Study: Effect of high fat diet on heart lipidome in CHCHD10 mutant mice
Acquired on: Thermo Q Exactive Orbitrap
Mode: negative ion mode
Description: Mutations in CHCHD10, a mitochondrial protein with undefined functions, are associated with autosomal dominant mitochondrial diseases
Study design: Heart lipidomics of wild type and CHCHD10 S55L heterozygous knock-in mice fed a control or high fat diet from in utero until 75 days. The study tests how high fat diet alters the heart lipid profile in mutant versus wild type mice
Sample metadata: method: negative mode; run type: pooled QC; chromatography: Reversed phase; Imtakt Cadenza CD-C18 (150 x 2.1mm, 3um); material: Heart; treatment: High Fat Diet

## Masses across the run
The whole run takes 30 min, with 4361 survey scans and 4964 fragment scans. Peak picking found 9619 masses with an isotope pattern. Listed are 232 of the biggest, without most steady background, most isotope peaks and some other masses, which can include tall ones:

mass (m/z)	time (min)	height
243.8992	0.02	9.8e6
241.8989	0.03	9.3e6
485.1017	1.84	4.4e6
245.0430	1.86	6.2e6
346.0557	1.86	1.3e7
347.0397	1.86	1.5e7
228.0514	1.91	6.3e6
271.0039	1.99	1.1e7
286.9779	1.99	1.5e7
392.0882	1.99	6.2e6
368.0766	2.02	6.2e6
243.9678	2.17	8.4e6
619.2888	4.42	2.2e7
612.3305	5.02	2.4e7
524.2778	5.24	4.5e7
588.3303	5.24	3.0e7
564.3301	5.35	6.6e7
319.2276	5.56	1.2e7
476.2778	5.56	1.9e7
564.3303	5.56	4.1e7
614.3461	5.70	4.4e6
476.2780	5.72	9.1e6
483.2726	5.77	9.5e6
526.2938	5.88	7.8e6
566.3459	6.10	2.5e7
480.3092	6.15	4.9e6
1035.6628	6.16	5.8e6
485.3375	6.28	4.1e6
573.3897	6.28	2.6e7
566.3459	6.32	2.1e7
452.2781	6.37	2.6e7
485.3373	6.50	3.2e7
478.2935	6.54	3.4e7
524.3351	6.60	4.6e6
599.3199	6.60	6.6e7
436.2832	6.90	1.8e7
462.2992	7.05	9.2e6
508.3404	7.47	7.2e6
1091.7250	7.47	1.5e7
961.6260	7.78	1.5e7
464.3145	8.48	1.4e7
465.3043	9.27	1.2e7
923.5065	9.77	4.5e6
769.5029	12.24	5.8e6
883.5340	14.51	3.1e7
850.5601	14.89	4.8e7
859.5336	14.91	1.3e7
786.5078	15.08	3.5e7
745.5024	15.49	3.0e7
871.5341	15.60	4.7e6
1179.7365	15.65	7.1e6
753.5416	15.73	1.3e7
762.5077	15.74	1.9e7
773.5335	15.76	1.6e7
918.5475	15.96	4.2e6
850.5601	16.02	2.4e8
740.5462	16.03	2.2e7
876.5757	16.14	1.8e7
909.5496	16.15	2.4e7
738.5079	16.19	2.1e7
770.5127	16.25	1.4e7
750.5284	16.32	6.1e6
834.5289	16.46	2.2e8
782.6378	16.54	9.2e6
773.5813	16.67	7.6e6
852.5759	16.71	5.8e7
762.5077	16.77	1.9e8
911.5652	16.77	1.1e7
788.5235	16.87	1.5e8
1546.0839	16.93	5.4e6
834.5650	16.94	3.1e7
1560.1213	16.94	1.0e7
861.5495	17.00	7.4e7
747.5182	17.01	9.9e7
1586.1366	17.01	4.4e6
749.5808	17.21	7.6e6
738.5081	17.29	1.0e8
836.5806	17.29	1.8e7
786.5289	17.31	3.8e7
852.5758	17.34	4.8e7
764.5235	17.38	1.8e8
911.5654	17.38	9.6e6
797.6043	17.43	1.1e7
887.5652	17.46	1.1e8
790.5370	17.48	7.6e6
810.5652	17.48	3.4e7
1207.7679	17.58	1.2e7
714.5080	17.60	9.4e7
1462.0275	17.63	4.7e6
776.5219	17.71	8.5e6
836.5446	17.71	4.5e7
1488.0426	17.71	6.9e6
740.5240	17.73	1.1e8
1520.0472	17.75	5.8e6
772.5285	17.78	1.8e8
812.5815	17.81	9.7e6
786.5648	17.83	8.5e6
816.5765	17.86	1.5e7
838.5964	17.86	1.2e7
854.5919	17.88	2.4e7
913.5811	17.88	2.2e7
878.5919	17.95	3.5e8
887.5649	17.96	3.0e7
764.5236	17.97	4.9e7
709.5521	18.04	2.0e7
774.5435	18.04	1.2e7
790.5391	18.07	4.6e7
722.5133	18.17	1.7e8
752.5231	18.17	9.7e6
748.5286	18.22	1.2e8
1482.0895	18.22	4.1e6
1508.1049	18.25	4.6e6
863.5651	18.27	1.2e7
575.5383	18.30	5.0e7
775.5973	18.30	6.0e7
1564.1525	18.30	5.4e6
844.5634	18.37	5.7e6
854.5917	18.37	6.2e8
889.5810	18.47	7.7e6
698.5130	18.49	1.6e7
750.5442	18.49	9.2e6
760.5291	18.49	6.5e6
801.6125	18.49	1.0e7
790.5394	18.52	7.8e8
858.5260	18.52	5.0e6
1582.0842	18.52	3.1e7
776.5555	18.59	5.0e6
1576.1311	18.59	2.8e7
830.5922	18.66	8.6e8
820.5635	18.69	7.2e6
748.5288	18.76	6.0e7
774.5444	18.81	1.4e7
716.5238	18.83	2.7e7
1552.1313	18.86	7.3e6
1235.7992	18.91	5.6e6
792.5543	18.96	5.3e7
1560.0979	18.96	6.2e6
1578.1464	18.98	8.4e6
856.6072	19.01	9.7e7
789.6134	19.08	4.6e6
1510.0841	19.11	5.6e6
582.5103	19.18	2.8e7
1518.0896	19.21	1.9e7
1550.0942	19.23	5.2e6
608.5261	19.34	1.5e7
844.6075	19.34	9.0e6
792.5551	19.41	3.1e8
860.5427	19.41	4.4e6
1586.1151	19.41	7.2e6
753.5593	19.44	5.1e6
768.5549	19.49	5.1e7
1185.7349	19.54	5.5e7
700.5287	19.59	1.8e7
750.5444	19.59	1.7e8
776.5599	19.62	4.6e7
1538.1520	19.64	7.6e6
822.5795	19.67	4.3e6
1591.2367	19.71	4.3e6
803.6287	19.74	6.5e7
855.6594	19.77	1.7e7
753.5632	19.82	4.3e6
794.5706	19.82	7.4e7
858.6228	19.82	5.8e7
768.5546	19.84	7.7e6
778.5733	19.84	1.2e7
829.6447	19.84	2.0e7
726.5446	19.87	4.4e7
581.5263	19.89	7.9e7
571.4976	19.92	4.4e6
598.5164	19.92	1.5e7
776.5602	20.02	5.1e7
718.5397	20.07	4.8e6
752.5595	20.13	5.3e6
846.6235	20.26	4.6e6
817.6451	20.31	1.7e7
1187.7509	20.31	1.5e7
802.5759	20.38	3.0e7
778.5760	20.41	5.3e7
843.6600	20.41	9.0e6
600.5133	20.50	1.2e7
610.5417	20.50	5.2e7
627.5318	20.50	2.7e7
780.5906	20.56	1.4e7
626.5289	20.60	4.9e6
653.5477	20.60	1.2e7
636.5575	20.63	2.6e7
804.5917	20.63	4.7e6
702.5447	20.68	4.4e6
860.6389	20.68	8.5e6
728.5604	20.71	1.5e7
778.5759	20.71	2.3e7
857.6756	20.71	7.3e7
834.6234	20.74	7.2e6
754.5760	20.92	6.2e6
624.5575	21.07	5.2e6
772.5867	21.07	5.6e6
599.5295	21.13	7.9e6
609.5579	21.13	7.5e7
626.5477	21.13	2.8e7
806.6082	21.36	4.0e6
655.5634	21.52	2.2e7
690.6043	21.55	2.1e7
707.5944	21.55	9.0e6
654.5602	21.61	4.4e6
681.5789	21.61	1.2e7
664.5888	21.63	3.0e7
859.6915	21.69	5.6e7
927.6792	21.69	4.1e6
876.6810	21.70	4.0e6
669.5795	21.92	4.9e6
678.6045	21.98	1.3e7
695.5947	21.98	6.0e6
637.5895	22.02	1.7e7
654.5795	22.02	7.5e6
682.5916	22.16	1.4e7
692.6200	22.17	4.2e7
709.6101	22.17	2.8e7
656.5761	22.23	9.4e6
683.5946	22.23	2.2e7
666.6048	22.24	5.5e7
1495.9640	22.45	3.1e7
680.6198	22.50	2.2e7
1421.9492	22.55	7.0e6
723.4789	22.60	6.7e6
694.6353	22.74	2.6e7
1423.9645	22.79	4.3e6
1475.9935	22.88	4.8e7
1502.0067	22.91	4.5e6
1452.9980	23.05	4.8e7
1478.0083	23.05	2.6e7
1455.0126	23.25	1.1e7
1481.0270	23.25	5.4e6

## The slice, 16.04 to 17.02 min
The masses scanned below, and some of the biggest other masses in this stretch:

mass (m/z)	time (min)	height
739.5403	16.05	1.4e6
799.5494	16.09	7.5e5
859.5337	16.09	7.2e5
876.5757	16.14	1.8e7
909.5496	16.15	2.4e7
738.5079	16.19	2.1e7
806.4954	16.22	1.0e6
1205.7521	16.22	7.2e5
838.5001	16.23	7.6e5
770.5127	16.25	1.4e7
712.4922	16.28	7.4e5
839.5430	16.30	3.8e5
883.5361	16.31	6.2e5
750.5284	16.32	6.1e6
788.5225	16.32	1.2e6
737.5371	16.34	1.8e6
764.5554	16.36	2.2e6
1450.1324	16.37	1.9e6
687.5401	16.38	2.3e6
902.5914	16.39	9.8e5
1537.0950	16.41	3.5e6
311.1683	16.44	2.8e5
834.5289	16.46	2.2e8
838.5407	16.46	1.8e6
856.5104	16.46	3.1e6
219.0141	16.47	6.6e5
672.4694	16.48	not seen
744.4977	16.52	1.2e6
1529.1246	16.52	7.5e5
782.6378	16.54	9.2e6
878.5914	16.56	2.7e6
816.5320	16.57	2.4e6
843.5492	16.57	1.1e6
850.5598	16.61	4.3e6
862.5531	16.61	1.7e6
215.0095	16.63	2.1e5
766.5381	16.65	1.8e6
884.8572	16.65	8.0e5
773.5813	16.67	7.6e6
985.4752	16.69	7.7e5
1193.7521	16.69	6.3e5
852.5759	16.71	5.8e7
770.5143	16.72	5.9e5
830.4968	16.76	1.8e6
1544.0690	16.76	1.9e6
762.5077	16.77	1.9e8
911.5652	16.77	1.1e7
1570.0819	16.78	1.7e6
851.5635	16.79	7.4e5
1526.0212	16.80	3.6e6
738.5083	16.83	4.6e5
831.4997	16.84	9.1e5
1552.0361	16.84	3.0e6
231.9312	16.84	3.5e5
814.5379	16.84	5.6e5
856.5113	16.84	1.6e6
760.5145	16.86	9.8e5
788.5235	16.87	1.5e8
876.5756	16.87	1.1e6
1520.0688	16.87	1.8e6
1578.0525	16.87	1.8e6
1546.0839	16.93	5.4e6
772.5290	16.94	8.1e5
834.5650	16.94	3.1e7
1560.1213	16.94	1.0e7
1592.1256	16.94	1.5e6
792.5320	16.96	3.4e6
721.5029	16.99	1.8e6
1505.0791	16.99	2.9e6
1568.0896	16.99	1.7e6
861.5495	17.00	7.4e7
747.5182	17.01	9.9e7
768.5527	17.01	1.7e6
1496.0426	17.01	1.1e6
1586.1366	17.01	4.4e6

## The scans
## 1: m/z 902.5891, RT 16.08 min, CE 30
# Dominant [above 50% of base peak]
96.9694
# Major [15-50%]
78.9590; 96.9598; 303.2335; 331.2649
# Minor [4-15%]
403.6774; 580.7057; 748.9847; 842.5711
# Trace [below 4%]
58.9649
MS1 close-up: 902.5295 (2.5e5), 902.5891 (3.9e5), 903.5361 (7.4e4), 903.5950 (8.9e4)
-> phosphatidylcholine; PC 20:4_22:4; C50H84NO8P; [M+HCOO]-.
Fragment ions:
  78.9590 O3P-
  96.9694 H2O4P-
  303.2335 C20H31O2-
  331.2649 C22H35O2-
  842.5711 C49H81NO8P- (loss of C2H4O2)

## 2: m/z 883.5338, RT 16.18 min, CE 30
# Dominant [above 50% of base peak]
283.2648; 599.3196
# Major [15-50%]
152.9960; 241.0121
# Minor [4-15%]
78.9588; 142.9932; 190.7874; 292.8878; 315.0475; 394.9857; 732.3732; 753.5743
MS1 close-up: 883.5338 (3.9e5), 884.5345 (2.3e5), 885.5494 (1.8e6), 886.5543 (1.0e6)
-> Likely formula C47H81O13P ([M-H]-, ion C47H80O13P-). Likely class: Glycerophospholipids.
Fragment ions:
  78.9588 O3P-
  152.9960 C3H6O5P-
  241.0121 C6H10O8P-
  283.2648 C18H35O2-
  599.3196 C27H52O12P-

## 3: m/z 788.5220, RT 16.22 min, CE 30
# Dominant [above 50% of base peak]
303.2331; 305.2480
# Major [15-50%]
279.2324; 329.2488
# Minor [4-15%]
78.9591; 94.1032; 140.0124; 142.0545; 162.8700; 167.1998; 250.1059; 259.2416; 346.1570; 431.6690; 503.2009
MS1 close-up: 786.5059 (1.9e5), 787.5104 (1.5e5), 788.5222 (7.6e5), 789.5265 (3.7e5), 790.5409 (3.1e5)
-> Fragments are those of a phosphatidylethanolamine. Mass fits PE 20:3_20:4, C45H76NO8P, as [M-H]-.
Fragment ions:
  78.9591 O3P-
  140.0124 C2H7NO4P-
  279.2324 C18H31O2-
  303.2331 C20H31O2-
  305.2480 C20H33O2-
  329.2488 C22H33O2-
  346.1570 C19H25NO3P-

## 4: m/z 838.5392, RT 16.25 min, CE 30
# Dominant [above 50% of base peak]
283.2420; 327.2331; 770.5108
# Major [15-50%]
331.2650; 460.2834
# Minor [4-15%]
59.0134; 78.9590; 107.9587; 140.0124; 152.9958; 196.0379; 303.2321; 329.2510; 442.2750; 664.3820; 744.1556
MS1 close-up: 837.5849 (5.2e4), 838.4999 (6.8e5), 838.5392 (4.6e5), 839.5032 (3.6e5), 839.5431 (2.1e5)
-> Likely formula C49H78NO8P ([M-H]-, ion C49H77NO8P-). Likely class: Glycerophospholipids.
Fragment ions:
  59.0134 C2H3O2-
  78.9590 O3P-
  140.0124 C2H7NO4P-
  152.9958 C3H6O5P-
  196.0379 C5H11NO5P-
  303.2321 C20H31O2-
  327.2331 C22H31O2-
  331.2650 C22H35O2-
  442.2750 C30H36NO2-
  460.2834 C23H43NO6P-
  770.5108 C45H73NO7P- (loss of C4H4O)

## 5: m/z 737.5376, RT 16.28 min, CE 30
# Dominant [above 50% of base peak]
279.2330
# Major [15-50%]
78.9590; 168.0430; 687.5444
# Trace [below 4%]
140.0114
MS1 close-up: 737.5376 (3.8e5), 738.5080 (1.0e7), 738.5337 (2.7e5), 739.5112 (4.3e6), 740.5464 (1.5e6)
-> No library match. Formula candidates: C38H79N2O7P2- 0.10.

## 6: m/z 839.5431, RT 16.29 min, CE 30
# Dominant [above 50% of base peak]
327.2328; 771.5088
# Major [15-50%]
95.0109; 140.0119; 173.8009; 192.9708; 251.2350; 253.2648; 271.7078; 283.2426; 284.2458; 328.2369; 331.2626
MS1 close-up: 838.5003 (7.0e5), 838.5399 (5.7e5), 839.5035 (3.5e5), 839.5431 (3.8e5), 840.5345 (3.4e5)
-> Ion formula C49H77NO8P-; adduct and structure open. What was isolated is the M+1 isotope of that ion.

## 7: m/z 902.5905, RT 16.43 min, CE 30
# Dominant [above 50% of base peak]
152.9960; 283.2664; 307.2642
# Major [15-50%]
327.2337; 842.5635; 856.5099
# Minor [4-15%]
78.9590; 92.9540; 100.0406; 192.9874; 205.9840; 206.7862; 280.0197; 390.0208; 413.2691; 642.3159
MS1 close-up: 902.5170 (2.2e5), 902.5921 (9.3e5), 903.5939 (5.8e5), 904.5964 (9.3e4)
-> Likely formula C50H84NO8P ([M+HCOO]-, ion C51H85NO10P-). Likely class: Glycerophospholipids. This scan alone may not settle the call.
Fragment ions:
  78.9590 O3P-
  100.0406 C4H6NO2-
  152.9960 C3H6O5P-
  307.2642 C20H35O2-
  327.2337 C22H31O2-
  413.2691 C26H37O4-

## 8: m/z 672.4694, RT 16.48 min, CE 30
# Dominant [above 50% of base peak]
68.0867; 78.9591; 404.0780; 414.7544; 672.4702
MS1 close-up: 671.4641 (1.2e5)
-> Ion formula probably C37H68O8P-. What was isolated is the M+1 isotope of that ion.

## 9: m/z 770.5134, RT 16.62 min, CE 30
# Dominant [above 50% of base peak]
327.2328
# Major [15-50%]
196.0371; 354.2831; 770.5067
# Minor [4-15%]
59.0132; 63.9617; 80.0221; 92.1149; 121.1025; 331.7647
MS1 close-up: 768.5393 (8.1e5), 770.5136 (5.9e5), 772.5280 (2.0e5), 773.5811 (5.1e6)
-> A weak lead: PE O-40:9, C45H74NO7P, [M-H]-.
Fragment ions:
  59.0132 C2H3O2-
  121.1025 C9H13-
  196.0371 C5H11NO5P-
  327.2328 C22H31O2-
  770.5067 C45H73NO7P- precursor

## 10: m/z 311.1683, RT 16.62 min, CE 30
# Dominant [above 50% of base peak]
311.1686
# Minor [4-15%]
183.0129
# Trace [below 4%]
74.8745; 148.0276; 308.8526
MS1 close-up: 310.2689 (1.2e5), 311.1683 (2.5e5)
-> Tentatively C11-LAS, CCCCCCC(CCCC)c1ccc(S(=O)(=O)O)cc1 or a related isomer (C17H28O3S, [M-H]-).

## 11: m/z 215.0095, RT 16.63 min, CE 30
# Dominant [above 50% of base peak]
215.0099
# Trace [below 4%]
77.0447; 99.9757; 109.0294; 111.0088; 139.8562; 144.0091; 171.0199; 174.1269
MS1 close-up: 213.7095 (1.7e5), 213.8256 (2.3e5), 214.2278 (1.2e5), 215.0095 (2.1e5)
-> Ion formula probably C10H3N2O4-. This scan alone may not settle the call.

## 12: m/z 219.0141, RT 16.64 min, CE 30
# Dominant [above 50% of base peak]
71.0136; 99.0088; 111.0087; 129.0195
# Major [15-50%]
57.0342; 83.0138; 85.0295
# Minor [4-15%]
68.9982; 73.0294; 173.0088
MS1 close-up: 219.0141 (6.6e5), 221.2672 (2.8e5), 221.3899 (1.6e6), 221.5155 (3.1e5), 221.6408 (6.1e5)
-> Ion formula C7H7O8-; adduct and structure open.
Fragment ions:
  57.0342 C3H5O- (loss of C4H2O7)
  68.9982 C3HO2- (loss of C4H6O6)
  71.0136 C3H3O2- (loss of C4H4O6)
  73.0294 C3H5O2- (loss of C4H2O6)
  83.0138 C4H3O2- (loss of C3H4O6)
  85.0295 C4H5O2- (loss of C3H2O6)
  99.0088 C4H3O3- (loss of C3H4O5)
  111.0087 C5H3O3- (loss of C2H4O5)
  129.0195 C5H5O4- (loss of C2H2O4)
  173.0088 C6H5O6- (loss of CH2O2)

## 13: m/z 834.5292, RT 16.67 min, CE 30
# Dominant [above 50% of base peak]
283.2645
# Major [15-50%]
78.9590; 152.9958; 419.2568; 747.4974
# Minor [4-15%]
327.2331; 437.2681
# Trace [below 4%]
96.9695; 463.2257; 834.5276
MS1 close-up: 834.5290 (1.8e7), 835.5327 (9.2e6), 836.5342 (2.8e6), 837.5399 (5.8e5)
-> Fragments are those of a phosphatidylserine. Mass fits PS 18:0_22:6, C46H78NO10P, as [M-H]-.
Fragment ions:
  78.9590 O3P-
  152.9958 C3H6O5P-
  283.2645 C18H35O2-
  327.2331 C22H31O2-
  419.2568 C21H40O6P-
  437.2681 C21H42O7P-
  747.4974 C43H72O8P- (loss of C3H5NO2)
  834.5276 C46H77NO10P- precursor

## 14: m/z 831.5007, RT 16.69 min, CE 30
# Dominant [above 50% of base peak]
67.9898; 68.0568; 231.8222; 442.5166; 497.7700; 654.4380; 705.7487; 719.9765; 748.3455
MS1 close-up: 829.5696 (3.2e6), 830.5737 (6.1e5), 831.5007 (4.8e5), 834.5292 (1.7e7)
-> Ion formula probably C41H77NaO13P-. Another ion of the same compound would help confirm this. Some main peaks are unassigned, so the spectrum may be mixed.

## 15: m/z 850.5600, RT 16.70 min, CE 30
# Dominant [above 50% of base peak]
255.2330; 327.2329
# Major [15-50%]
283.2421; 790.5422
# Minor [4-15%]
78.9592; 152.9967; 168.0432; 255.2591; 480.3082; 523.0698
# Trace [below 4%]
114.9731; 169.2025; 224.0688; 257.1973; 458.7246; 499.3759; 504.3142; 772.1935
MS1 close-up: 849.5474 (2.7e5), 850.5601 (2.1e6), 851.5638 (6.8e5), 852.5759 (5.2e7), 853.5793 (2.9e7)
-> phosphatidylcholine; PC 16:0_22:6; C46H80NO8P; [M+HCOO]-.
Fragment ions:
  78.9592 O3P-
  152.9967 C3H6O5P-
  168.0432 C4H11NO4P-
  255.2330 C16H31O2-
  327.2329 C22H31O2-
  480.3082 C23H47NO7P-

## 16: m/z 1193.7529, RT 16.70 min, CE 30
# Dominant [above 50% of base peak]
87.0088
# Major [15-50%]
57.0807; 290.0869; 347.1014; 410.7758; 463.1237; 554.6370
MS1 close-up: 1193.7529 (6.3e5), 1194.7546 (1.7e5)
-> Ion formula probably C60H109N2O21-.
Fragment ions:
  87.0088 C3H3O3-
  347.1014 C17H17NO7-•
Chance of each structure for C60H110N2O21 [M-H]-:
  GM3 d18:1/19:0, CCCCCCCCCCCCCC=CC(O)C(COC1OC(CO)C(OC2OC(CO)C(O)C(OC3(C(=O)O)CC(O)C(NC(C)=O)C(C(O)C(O)CO)O3)C2O)C(O)C1O)NC(=O)CCCCCCCCCCCCCCCCCC (22%)
  GM3 d20:1/17:0, CCCCCCCCCCCCCCCC=CC(O)C(COC1OC(CO)C(OC2OC(CO)C(O)C(OC3(C(=O)O)CC(O)C(NC(C)=O)C(C(O)C(O)CO)O3)C2O)C(O)C1O)NC(=O)CCCCCCCCCCCCCCCC (12%)
  CCCCCCCCCCCCCC=CC(O)C(COC1OC(CO)C(OC2OC(CO)C(O)C(OC3(C(=O)O)CC(O)C(NC(=O)CC)C(C(O)C(O)CO)O3)C2O)C(O)C1O)NC(=O)CCCCCCCCCCCCCCCCC (5%)
  not listed (61%)

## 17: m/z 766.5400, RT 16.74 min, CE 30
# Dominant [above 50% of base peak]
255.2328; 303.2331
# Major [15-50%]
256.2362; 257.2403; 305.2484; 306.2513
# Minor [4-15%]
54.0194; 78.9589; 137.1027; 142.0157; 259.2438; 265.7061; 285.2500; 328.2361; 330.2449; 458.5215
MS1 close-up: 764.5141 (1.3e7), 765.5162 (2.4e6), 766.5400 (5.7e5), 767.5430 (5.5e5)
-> Likely formula C43H78NO8P ([M-H]-, ion C43H77NO8P-). Likely class: Glycerophospholipids.
Fragment ions:
  78.9589 O3P-
  255.2328 C16H31O2-
  303.2331 C20H31O2-
  305.2484 C20H33O2-
  330.2449 C21H32NO2-
Chance of each structure for C43H78NO8P [M-H]-:
  CCCCCC=CCC=CCC=CCC=CCCCC(=O)OC(COC(=O)CCCCCCCCCCCCCCC)COP(=O)(O)OCCN(C)C (8%)
  CCCCCC=CCC=CCC=CCC=CCCCC(=O)OCC(O)COP(=O)(O)OCCNC(=O)CCCCCCCCCCCCCCCCC (4%)
  not listed (88%)

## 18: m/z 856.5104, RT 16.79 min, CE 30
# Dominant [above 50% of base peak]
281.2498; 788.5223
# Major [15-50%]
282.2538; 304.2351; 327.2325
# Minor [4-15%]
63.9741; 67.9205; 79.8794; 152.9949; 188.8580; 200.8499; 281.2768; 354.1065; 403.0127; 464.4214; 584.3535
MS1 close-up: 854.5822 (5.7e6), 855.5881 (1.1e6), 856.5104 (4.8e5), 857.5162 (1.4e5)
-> Ion formula C46H76NNaO10P-; adduct and structure open. Another ion of the same compound would help confirm this.

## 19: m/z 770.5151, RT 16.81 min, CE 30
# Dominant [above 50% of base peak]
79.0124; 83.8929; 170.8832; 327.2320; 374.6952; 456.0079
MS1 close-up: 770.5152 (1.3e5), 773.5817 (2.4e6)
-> Ion formula probably C45H73NO7P-. This scan alone may not settle the call. Some main peaks are unassigned, so the spectrum may be mixed.

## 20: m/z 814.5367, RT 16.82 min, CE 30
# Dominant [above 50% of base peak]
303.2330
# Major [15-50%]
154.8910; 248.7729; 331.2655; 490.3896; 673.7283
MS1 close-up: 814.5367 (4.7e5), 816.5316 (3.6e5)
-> Likely formula C47H78NO8P ([M-H]-, ion C47H77NO8P-). This scan alone may not settle the call.
Fragment ions:
  303.2330 C20H31O2-
  490.3896 C30H52NO4-

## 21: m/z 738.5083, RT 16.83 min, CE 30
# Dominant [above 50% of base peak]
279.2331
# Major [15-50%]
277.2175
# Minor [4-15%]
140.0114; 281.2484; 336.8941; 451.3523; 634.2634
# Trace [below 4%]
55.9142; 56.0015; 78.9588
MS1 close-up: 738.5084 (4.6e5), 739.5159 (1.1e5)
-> phosphatidylethanolamine; PE 18:2_18:2; C41H74NO8P; [M-H]-.
Fragment ions:
  140.0114 C2H7NO4P-
  277.2175 C18H29O2-
  279.2331 C18H31O2-
  281.2484 C18H33O2-

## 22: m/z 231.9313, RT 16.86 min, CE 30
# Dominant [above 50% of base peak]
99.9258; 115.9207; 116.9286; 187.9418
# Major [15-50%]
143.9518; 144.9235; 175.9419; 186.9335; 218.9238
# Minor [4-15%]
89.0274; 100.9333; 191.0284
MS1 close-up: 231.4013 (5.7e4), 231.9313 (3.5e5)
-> Likely inorganic or metal-containing ion.

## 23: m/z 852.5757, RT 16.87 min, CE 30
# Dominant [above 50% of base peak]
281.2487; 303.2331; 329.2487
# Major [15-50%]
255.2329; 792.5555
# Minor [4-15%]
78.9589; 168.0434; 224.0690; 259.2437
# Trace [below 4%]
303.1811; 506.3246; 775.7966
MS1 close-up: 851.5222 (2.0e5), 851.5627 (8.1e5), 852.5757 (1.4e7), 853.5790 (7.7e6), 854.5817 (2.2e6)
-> phosphatidylcholine; PC 38:5; C46H82NO8P; [M+HCOO]-.
Fragment ions:
  78.9589 O3P-
  168.0434 C4H11NO4P-
  224.0690 C7H15NO5P-
  255.2329 C16H31O2-
  259.2437 C19H31-
  281.2487 C18H33O2-
  303.2331 C20H31O2-
  329.2487 C22H33O2-
  792.5555 C45H79NO8P- (loss of C2H4O2)

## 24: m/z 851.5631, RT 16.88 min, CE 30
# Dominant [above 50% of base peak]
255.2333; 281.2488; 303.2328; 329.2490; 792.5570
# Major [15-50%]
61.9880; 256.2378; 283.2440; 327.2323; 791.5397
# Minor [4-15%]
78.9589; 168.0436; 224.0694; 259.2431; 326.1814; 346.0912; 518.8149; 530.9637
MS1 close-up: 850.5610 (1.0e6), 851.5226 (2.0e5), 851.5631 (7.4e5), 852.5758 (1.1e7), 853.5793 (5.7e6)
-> Ion formula C47H81NO10P-; adduct and structure open. Likely class: Glycerophospholipids. What was isolated is the M+1 isotope of that ion.

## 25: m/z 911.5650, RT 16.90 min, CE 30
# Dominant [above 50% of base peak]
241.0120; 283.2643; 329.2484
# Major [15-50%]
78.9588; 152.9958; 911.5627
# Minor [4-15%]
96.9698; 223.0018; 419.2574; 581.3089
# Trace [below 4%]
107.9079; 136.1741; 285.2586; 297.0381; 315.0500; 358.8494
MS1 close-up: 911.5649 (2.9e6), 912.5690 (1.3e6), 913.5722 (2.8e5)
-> The fragments point to phosphatidylinositol: PI 18:0_22:5, C49H85O13P, [M-H]-. Double-bond positions are not determined.
Fragment ions:
  78.9588 O3P-
  96.9698 H2O4P-
  152.9958 C3H6O5P-
  223.0018 C6H8O7P-
  241.0120 C6H10O8P-
  283.2643 C18H35O2-
  329.2484 C22H33O2-
  419.2574 C21H40O6P-
  581.3089 C27H50O11P-
  911.5627 C49H84O13P- precursor

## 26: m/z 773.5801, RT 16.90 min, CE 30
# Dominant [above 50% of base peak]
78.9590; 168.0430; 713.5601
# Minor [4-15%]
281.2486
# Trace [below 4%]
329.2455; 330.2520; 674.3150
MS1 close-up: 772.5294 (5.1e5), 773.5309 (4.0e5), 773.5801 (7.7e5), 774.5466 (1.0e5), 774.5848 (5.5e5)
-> Fragments are those of a sphingomyelin. Mass fits SM 36:2;O2, C41H81N2O6P, as [M+HCOO]-.
Fragment ions:
  78.9590 O3P-
  168.0430 C4H11NO4P-
  281.2486 C18H33O2-
  713.5601 C40H78N2O6P- (loss of C2H4O2)

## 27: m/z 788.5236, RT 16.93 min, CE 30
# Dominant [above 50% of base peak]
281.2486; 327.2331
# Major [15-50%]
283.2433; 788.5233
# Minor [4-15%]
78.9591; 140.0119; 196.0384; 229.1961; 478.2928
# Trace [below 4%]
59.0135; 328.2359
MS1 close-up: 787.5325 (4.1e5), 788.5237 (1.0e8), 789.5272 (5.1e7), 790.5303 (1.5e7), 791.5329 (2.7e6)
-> phosphatidylethanolamine; PE 18:1_22:6; C45H76NO8P; [M-H]-.
Fragment ions:
  78.9591 O3P-
  140.0119 C2H7NO4P-
  196.0384 C5H11NO5P-
  229.1961 C17H25-
  281.2486 C18H33O2-
  283.2433 C21H31-
  327.2331 C22H31O2-
  478.2928 C23H45NO7P-
  788.5233 C45H75NO8P- precursor

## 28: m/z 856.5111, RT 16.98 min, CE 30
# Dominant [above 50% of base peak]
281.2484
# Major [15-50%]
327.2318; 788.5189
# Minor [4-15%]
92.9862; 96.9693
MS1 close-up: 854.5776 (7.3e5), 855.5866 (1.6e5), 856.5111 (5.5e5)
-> Comes out with scan 27, and the two masses fit one molecule, C45H76NO8P, as [M-H]- there and [M-H+HCOONa]- here. [M-H+HCOONa]- of PE 40:7, C45H76NO8P. Another ion of the same compound would help confirm this.
Fragment ions:
  96.9693 H2O4P-
  281.2484 C18H33O2-

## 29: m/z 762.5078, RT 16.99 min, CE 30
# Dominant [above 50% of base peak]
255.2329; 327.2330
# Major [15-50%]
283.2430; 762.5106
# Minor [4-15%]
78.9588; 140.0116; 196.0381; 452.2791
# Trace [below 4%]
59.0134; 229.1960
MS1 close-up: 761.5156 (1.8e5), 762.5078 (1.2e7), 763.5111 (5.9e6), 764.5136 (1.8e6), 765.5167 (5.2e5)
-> [M-H]- of PE 16:0_22:6, C43H74NO8P (rule-based lipid annotation). Chain lengths come from the fragments; sn-positions and double-bond positions are open.
Fragment ions:
  78.9588 O3P-
  140.0116 C2H7NO4P-
  196.0381 C5H11NO5P-
  255.2329 C16H31O2-
  283.2430 C21H31-
  327.2330 C22H31O2-
  762.5106 C43H73NO8P- precursor

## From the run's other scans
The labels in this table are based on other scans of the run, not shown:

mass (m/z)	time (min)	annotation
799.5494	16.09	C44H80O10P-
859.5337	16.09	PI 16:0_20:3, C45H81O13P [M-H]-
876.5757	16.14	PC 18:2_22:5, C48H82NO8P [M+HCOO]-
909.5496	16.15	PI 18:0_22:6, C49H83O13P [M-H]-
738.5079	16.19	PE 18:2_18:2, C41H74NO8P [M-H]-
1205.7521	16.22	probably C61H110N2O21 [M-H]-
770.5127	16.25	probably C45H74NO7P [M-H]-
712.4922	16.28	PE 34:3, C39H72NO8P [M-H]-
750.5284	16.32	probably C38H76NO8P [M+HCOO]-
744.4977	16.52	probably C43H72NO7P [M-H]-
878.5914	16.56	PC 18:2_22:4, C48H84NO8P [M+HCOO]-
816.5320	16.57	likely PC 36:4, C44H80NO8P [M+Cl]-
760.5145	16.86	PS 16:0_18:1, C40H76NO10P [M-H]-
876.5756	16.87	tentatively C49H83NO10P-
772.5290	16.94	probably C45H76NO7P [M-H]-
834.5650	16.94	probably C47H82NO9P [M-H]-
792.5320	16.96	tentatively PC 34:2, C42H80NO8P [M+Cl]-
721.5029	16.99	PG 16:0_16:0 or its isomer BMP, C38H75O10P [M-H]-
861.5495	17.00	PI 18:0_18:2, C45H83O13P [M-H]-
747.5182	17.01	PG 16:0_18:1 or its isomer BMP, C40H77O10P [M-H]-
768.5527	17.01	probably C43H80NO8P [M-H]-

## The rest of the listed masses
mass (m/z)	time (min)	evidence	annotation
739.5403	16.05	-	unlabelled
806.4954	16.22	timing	probably [M-H+HCOONa]- of the molecule that gives 738.5079 (PE 18:2_18:2)
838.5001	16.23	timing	probably [M-H+HCOONa]- of the molecule that gives 770.5127 (C45H74NO7P)
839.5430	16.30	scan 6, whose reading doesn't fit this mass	unlabelled
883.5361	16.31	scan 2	probably C47H81O13P [M-H]-
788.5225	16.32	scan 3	PE 20:3_20:4, C45H76NO8P [M-H]-
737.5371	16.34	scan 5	unlabelled
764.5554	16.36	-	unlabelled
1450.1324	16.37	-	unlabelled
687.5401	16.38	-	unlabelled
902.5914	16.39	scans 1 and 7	PC 20:4_22:4, C50H84NO8P [M+HCOO]-
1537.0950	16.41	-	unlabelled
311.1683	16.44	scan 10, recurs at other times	tentatively C11-LAS or an isomer, C17H28O3S [M-H]-, usually a lab contaminant (perhaps background, or a peak's tail)
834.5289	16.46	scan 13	PS 18:0_22:6, C46H78NO10P [M-H]-
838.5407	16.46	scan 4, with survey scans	probably an isotope peak of 834.5289, and not the ion that its scan alone suggests
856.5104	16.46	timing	probably [M+Na-2H]- of the molecule that gives 834.5289 (PS 18:0_22:6)
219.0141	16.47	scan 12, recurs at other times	C7H7O8- (perhaps background, or a peak's tail)
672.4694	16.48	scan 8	perhaps an isotope peak of C37H68O8P- (not in the survey scan, so doubtful)
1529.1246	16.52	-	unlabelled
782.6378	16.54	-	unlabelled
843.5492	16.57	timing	probably [M+NO3]- of the molecule that gives 816.5320 (likely PC 36:4)
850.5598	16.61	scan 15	PC 16:0_22:6, C46H80NO8P [M+HCOO]-
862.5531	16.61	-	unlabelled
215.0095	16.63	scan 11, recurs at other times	tentatively C10H3N2O4- (perhaps background, or a peak's tail)
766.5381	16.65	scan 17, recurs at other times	probably C43H78NO8P [M-H]- (perhaps background, or a peak's tail)
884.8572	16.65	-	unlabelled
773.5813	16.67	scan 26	SM 36:2;O2, C41H81N2O6P [M+HCOO]-
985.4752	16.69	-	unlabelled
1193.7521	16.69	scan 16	tentatively C60H109N2O21-
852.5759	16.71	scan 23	PC 38:5, C46H82NO8P [M+HCOO]-
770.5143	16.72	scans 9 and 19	tentatively PE O-40:9, C45H74NO7P [M-H]-
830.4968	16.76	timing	probably [M-H+HCOONa]- of the molecule that gives 762.5077 (PE 16:0_22:6)
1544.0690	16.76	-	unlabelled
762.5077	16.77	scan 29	PE 16:0_22:6, C43H74NO8P [M-H]-
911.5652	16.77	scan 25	PI 18:0_22:5, C49H85O13P [M-H]-
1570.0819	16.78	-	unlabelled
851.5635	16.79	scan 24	perhaps an isotope peak of C47H81NO10P-
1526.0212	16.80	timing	probably [2M-H]- of the molecule that gives 762.5077 (PE 16:0_22:6)
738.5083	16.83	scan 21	PE 18:2_18:2, C41H74NO8P [M-H]-
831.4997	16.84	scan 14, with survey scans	probably an isotope peak of 830.4968, and not the ion that its scan alone suggests
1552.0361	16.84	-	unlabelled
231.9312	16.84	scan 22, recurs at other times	probably an inorganic or metal-containing ion (perhaps background, or a peak's tail)
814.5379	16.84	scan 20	probably C47H78NO8P [M-H]-
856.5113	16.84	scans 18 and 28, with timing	probably [M-H+HCOONa]- of the molecule that gives 788.5235 (PE 18:1_22:6)
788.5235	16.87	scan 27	PE 18:1_22:6, C45H76NO8P [M-H]-
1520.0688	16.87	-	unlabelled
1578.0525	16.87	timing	probably [2M-H]- of the molecule that gives 788.5235 (PE 18:1_22:6)
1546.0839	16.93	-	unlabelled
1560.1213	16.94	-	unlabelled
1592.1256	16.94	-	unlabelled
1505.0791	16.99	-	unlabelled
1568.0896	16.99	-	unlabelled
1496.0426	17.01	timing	probably [2M-H]- of the molecule that gives 747.5182 (PG 16:0_18:1 or its isomer BMP)
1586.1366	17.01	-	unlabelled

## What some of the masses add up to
- At 16.19 min, 2 masses probably come from one molecule, PE 18:2_18:2 (C41H74NO8P): 738.5079 [M-H]- and 806.4954 [M-H+HCOONa]-.
- At 16.25 min, 2 masses probably come from one molecule, C45H74NO7P: 770.5127 [M-H]- and 838.5001 [M-H+HCOONa]-.
- At 16.46 min, 2 masses probably come from one molecule, PS 18:0_22:6 (C46H78NO10P): 834.5289 [M-H]- and 856.5104 [M+Na-2H]-.
- At 16.57 min, 2 masses probably come from one molecule, likely PC 36:4 (C44H80NO8P): 816.5320 [M+Cl]- and 843.5492 [M+NO3]-.
- At 16.77 min, 3 masses probably come from one molecule, PE 16:0_22:6 (C43H74NO8P): 762.5077 [M-H]-, 830.4968 [M-H+HCOONa]- and 1526.0212 [2M-H]-.
- At 16.87 min, 3 masses probably come from one molecule, PE 18:1_22:6 (C45H76NO8P): 788.5235 [M-H]-, 856.5113 [M-H+HCOONa]- and 1578.0525 [2M-H]-.
- At 17.01 min, 2 masses probably come from one molecule, PG 16:0_18:1 or its isomer BMP (C40H77O10P): 747.5182 [M-H]- and 1496.0426 [2M-H]-.